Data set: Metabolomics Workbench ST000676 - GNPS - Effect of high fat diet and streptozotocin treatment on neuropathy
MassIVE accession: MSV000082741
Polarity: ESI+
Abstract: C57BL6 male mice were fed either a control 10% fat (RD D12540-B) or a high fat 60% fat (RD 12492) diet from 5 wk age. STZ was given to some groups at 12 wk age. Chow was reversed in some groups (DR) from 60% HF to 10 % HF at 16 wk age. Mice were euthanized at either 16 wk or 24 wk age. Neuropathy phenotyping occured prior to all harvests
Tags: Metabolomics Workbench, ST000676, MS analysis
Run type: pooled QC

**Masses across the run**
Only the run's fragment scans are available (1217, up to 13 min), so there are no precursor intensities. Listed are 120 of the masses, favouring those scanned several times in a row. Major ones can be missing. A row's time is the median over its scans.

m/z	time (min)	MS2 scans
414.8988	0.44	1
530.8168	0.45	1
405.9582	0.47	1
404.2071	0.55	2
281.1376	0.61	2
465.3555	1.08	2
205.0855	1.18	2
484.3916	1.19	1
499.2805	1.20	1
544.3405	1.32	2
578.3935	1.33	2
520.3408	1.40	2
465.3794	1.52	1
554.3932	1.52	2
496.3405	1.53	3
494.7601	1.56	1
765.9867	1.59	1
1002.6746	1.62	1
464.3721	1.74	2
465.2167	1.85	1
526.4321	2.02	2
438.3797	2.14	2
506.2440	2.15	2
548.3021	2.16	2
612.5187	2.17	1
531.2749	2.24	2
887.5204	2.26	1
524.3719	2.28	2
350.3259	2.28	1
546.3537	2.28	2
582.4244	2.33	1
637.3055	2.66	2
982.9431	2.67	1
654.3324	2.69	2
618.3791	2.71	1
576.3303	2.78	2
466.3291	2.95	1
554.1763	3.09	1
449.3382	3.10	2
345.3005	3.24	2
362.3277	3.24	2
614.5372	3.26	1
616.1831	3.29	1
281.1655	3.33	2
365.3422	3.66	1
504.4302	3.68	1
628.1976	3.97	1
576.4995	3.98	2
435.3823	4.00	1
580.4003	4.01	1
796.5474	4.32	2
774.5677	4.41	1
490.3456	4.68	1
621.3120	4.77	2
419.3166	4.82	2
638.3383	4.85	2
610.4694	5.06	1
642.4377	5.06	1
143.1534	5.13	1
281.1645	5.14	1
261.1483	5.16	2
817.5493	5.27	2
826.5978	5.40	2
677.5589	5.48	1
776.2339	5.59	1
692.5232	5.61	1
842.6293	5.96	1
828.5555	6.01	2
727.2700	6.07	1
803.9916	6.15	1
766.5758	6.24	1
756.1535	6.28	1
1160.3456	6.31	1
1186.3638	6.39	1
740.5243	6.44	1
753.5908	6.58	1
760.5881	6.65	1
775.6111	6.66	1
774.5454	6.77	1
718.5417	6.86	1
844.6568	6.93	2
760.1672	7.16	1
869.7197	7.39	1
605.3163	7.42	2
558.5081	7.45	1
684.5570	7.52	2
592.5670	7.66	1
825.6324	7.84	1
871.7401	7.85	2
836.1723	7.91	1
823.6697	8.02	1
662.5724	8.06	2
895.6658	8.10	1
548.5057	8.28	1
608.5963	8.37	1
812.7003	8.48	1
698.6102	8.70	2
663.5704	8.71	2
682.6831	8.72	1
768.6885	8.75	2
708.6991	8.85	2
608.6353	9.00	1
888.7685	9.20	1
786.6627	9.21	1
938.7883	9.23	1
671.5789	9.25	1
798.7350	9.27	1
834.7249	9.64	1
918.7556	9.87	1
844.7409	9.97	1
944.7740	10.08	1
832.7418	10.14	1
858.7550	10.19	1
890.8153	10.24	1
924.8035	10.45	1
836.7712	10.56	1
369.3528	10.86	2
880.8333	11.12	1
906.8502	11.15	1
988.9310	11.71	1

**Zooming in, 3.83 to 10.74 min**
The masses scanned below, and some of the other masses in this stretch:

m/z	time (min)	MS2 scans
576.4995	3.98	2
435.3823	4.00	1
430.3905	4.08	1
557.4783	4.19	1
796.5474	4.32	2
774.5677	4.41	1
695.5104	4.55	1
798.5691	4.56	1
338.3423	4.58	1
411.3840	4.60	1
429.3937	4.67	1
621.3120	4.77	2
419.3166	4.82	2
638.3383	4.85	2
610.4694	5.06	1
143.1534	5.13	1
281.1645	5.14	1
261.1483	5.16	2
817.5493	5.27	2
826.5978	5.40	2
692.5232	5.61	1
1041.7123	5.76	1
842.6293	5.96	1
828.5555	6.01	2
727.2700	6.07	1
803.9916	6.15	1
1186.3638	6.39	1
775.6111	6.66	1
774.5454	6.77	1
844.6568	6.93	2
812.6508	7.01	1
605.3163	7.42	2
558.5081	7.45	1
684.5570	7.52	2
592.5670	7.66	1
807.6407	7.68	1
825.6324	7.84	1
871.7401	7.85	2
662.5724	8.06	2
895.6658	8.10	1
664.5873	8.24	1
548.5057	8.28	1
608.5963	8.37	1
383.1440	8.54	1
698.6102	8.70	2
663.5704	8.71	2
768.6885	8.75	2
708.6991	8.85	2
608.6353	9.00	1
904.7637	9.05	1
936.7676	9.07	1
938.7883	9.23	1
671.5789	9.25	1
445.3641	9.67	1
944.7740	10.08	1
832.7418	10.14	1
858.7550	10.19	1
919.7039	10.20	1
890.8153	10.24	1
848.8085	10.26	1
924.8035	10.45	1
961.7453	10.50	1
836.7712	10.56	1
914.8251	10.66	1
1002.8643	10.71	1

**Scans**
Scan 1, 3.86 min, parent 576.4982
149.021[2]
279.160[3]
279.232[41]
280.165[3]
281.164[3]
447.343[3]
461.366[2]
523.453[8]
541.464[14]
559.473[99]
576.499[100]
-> Likely formula C36H62O4 ([M+NH4]+, ion C36H66NO4+). Estimated probability 0.97. Class: Fatty Acyls.
Assigned peaks: 279.232 C18H31O2+ | 523.453 C36H59O2+ | 541.464 C36H61O3+ | 559.473 C36H63O4+ | 576.499 C36H66NO4+ precursor

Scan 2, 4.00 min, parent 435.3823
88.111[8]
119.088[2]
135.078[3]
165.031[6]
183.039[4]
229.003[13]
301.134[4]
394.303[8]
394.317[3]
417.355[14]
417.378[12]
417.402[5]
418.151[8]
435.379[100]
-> Small ions: 88.111 C5H14N+.

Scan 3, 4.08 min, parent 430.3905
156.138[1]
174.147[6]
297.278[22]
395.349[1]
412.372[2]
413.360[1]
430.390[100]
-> Ion formula C25H52NO4+; adduct and structure open. Estimated probability 0.97. Class: Fatty Acyls.
Assigned peaks: 156.138 C9H18NO+ | 297.278 C19H37O2+ | 413.360 C25H49O4+ | 430.390 C25H52NO4+ precursor

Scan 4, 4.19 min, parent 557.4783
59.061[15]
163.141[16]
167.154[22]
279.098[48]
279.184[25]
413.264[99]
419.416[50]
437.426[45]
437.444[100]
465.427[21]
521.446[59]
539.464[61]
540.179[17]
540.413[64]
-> Mass differences fit H2O to 539.464. Small ions: 167.154 C10H19N2+.

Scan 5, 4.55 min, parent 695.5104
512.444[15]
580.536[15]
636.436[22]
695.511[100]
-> [M+Na]+ of SM 32:2;O2, C37H73N2O6P. Estimated probability 0.96.
Assigned peaks: 636.436 C34H64NNaO6P+ | 695.511 C37H73N2NaO6P+ precursor

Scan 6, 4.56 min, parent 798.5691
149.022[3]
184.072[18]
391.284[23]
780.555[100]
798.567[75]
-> Likely formula C44H80NO9P ([M+H]+, ion C44H81NO9P+). Estimated probability 0.91.
Assigned peaks: 184.072 C5H15NO4P+ | 391.284 C24H39O4+ | 780.555 C44H79NO8P+ | 798.567 C44H81NO9P+ precursor

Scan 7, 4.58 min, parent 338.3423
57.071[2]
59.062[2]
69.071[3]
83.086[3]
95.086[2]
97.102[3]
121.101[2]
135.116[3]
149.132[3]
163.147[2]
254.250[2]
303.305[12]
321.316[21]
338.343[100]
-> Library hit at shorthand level: FA 22:1 amide | C22H43NO | [M+H]+.
Assigned peaks: 83.086 C6H11+ | 95.086 C7H11+ | 97.102 C7H13+ | 121.101 C9H13+ | 135.116 C10H15+ | 149.132 C11H17+ | 163.147 C12H19+ | 303.305 C22H39+ | 321.316 C22H41O+ | 338.343 C22H44NO+ precursor

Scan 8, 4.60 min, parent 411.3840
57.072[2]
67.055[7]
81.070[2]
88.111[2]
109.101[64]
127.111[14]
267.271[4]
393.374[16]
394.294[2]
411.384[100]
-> Ion formula C26H51O3+; adduct and structure open. Estimated probability 1.00. Class: Fatty Acyls.
Assigned peaks: 109.101 C8H13+ | 127.111 C8H15O+ | 393.374 C26H49O2+ | 411.384 C26H51O3+ precursor

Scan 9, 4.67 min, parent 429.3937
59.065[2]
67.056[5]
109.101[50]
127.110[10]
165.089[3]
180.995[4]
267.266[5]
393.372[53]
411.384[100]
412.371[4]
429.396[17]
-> Likely formula C26H52O4 ([M+H]+, ion C26H53O4+). Estimated probability 1.00. Class: Fatty Acyls.
Assigned peaks: 109.101 C8H13+ | 393.372 C26H49O2+ | 411.384 C26H51O3+ | 429.396 C26H53O4+ precursor

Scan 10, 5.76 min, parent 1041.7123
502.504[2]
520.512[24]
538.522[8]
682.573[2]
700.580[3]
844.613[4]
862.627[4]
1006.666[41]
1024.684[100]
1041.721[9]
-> Likely formula C52H97NO18 ([M+NH4]+, ion C52H101N2O18+). Estimated probability 0.98. Class: Sphingolipids.
Assigned peaks: 862.627 C46H88NO13+ | 1006.666 C52H96NO17+ | 1024.684 C52H98NO18+

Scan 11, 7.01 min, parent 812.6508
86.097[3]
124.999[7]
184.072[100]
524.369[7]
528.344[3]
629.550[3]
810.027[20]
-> Ion formula probably C47H91NO7P+. Estimated probability 0.83.
Assigned peaks: 124.999 C2H6O4P+ | 184.072 C5H15NO4P+ | 524.369 C26H55NO7P+

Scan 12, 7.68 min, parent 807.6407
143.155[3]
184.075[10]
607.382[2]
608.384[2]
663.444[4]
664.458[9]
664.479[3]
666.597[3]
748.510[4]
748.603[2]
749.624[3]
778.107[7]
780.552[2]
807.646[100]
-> Small ions: 143.155 C8H19N2+.

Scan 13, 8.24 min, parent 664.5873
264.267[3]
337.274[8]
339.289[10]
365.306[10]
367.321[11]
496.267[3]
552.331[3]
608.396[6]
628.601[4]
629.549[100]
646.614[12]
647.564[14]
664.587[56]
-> Likely formula C41H74O5 ([M+NH4]+, ion C41H78NO5+). Estimated probability 0.98.
Assigned peaks: 337.274 C21H37O3+ | 339.289 C21H39O3+ | 365.306 C23H41O3+ | 367.321 C23H43O3+ | 629.549 C41H73O4+ | 647.564 C41H75O5+ | 664.587 C41H78NO5+ precursor

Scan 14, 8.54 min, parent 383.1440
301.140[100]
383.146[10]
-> Ion formula probably C20H24NaO6+. Estimated probability 0.67.
Assigned peaks: 301.140 C16H22NaO4+ | 383.146 C20H24NaO6+ precursor

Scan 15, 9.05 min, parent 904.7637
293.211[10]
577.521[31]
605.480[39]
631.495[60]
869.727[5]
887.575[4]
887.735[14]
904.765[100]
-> Ion formula probably C55H102NO8+.
Assigned peaks: 293.211 C18H29O3+ | 577.521 C37H69O4+ | 605.480 C37H65O6+ | 631.495 C39H67O6+ | 869.727 C55H97O7+ | 887.735 C55H99O8+ | 904.765 C55H102NO8+ precursor

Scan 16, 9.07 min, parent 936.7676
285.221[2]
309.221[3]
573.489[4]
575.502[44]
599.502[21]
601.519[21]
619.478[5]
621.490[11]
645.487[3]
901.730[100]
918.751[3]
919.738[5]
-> Ion formula probably C57H103NNaO7+. This ion alone may not settle the call. Estimated probability 0.87.
Assigned peaks: 919.738 C57H100NaO7+

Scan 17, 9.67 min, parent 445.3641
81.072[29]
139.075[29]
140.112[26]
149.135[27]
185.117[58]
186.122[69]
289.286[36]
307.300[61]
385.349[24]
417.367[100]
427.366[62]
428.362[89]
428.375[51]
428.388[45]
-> Mass differences fit CO to 417.367.

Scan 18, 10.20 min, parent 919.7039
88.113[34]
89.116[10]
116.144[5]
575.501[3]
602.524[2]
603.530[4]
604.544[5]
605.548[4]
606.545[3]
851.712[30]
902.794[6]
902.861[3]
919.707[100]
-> Small ions: 116.144 C7H18N+, 88.113 C5H14N+.

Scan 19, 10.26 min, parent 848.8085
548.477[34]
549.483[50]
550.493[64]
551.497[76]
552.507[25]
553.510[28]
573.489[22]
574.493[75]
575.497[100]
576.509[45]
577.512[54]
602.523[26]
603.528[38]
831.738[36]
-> Ion formula probably C54H106NO5+. This ion alone may not settle the call.

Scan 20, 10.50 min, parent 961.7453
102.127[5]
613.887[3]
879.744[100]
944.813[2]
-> Ion formula probably C59H102NaO8+. This ion alone may not settle the call. Estimated probability 0.50.

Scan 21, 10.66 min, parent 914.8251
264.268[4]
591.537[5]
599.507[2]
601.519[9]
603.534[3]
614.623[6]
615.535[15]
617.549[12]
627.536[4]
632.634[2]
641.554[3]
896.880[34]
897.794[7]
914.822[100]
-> Ion formula C58H108NO6+; adduct and structure open. Estimated probability 0.99. Class: Glycerolipids.
Assigned peaks: 264.268 C18H34N+ | 591.537 C38H71O4+ | 601.519 C39H69O4+ | 603.534 C39H71O4+ | 614.623 C42H80NO+ | 615.535 C40H71O4+ | 617.549 C40H73O4+ | 627.536 C41H71O4+ | 632.634 C42H82NO2+ | 641.554 C42H73O4+ | 897.794 C58H105O6+ | 914.822 C58H108NO6+ precursor

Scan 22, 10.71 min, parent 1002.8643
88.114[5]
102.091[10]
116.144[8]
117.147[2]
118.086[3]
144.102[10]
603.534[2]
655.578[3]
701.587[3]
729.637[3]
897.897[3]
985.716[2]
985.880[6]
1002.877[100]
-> Small ions: 118.086 C5H12NO2+, 116.144 C7H18N+.

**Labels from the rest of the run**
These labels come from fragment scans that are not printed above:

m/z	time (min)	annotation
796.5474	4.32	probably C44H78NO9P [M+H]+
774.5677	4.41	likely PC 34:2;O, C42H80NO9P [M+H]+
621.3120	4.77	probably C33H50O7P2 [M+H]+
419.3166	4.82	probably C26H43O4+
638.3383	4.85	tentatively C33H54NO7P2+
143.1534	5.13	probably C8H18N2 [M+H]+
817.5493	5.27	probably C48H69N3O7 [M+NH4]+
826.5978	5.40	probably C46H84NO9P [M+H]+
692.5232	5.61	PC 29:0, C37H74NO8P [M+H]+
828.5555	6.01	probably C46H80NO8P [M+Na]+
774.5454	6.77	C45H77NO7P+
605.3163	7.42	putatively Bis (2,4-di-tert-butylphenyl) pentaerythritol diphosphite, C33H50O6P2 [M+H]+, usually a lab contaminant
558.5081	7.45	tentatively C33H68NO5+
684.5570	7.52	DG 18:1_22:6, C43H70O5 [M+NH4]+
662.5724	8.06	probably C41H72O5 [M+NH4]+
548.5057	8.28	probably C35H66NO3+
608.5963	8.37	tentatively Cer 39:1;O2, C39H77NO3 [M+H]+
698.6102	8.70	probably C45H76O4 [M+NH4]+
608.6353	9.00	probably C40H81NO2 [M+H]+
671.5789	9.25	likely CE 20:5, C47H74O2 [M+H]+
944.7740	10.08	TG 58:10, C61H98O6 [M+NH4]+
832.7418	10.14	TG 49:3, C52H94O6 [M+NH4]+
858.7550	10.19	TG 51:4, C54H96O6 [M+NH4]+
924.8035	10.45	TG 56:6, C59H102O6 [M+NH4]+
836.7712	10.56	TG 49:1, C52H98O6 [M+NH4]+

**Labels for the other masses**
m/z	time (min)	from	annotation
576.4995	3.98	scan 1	probably C36H62O4 [M+NH4]+
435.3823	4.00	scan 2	unknown
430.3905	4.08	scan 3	C25H52NO4+
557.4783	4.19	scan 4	unknown
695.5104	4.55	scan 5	SM 32:2;O2, C37H73N2O6P [M+Na]+
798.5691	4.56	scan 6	probably C44H80NO9P [M+H]+
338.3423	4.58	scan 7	putatively FA 22:1 amide, C22H43NO [M+H]+, usually a lab contaminant
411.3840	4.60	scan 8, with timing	probably [M+H-H2O]+ of the molecule that gives 429.3937 (C26H52O4)
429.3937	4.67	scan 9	probably C26H52O4 [M+H]+
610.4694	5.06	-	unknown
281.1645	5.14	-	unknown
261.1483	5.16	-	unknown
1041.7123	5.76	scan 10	probably C52H97NO18 [M+NH4]+
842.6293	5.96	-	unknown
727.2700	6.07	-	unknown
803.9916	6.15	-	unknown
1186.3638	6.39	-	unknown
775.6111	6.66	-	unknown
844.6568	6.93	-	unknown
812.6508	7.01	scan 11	tentatively C47H91NO7P+
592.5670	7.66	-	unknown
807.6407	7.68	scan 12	unknown
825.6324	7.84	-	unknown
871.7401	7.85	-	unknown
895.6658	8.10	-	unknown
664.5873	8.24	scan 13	probably C41H74O5 [M+NH4]+
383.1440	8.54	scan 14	tentatively C20H24NaO6+
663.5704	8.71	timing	probably [M+H-H2O]+ of the molecule that gives 698.6102 (C45H76O4)
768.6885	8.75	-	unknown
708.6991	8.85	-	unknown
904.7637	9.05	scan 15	tentatively C55H102NO8+
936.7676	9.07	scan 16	tentatively C57H103NNaO7+
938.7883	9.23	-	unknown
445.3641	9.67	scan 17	unknown
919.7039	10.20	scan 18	unknown
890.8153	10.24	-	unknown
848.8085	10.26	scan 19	tentatively C54H106NO5+
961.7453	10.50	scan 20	tentatively C59H102NaO8+
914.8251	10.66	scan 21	C58H108NO6+
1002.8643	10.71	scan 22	unknown

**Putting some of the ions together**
- At 4.67 min, 2 masses probably come from one molecule, C26H52O4: 429.3937 [M+H]+ and 411.3840 [M+H-H2O]+.
- At 8.70 min, 2 masses probably come from one molecule, C45H76O4: 698.6102 [M+NH4]+ and 663.5704 [M+H-H2O]+.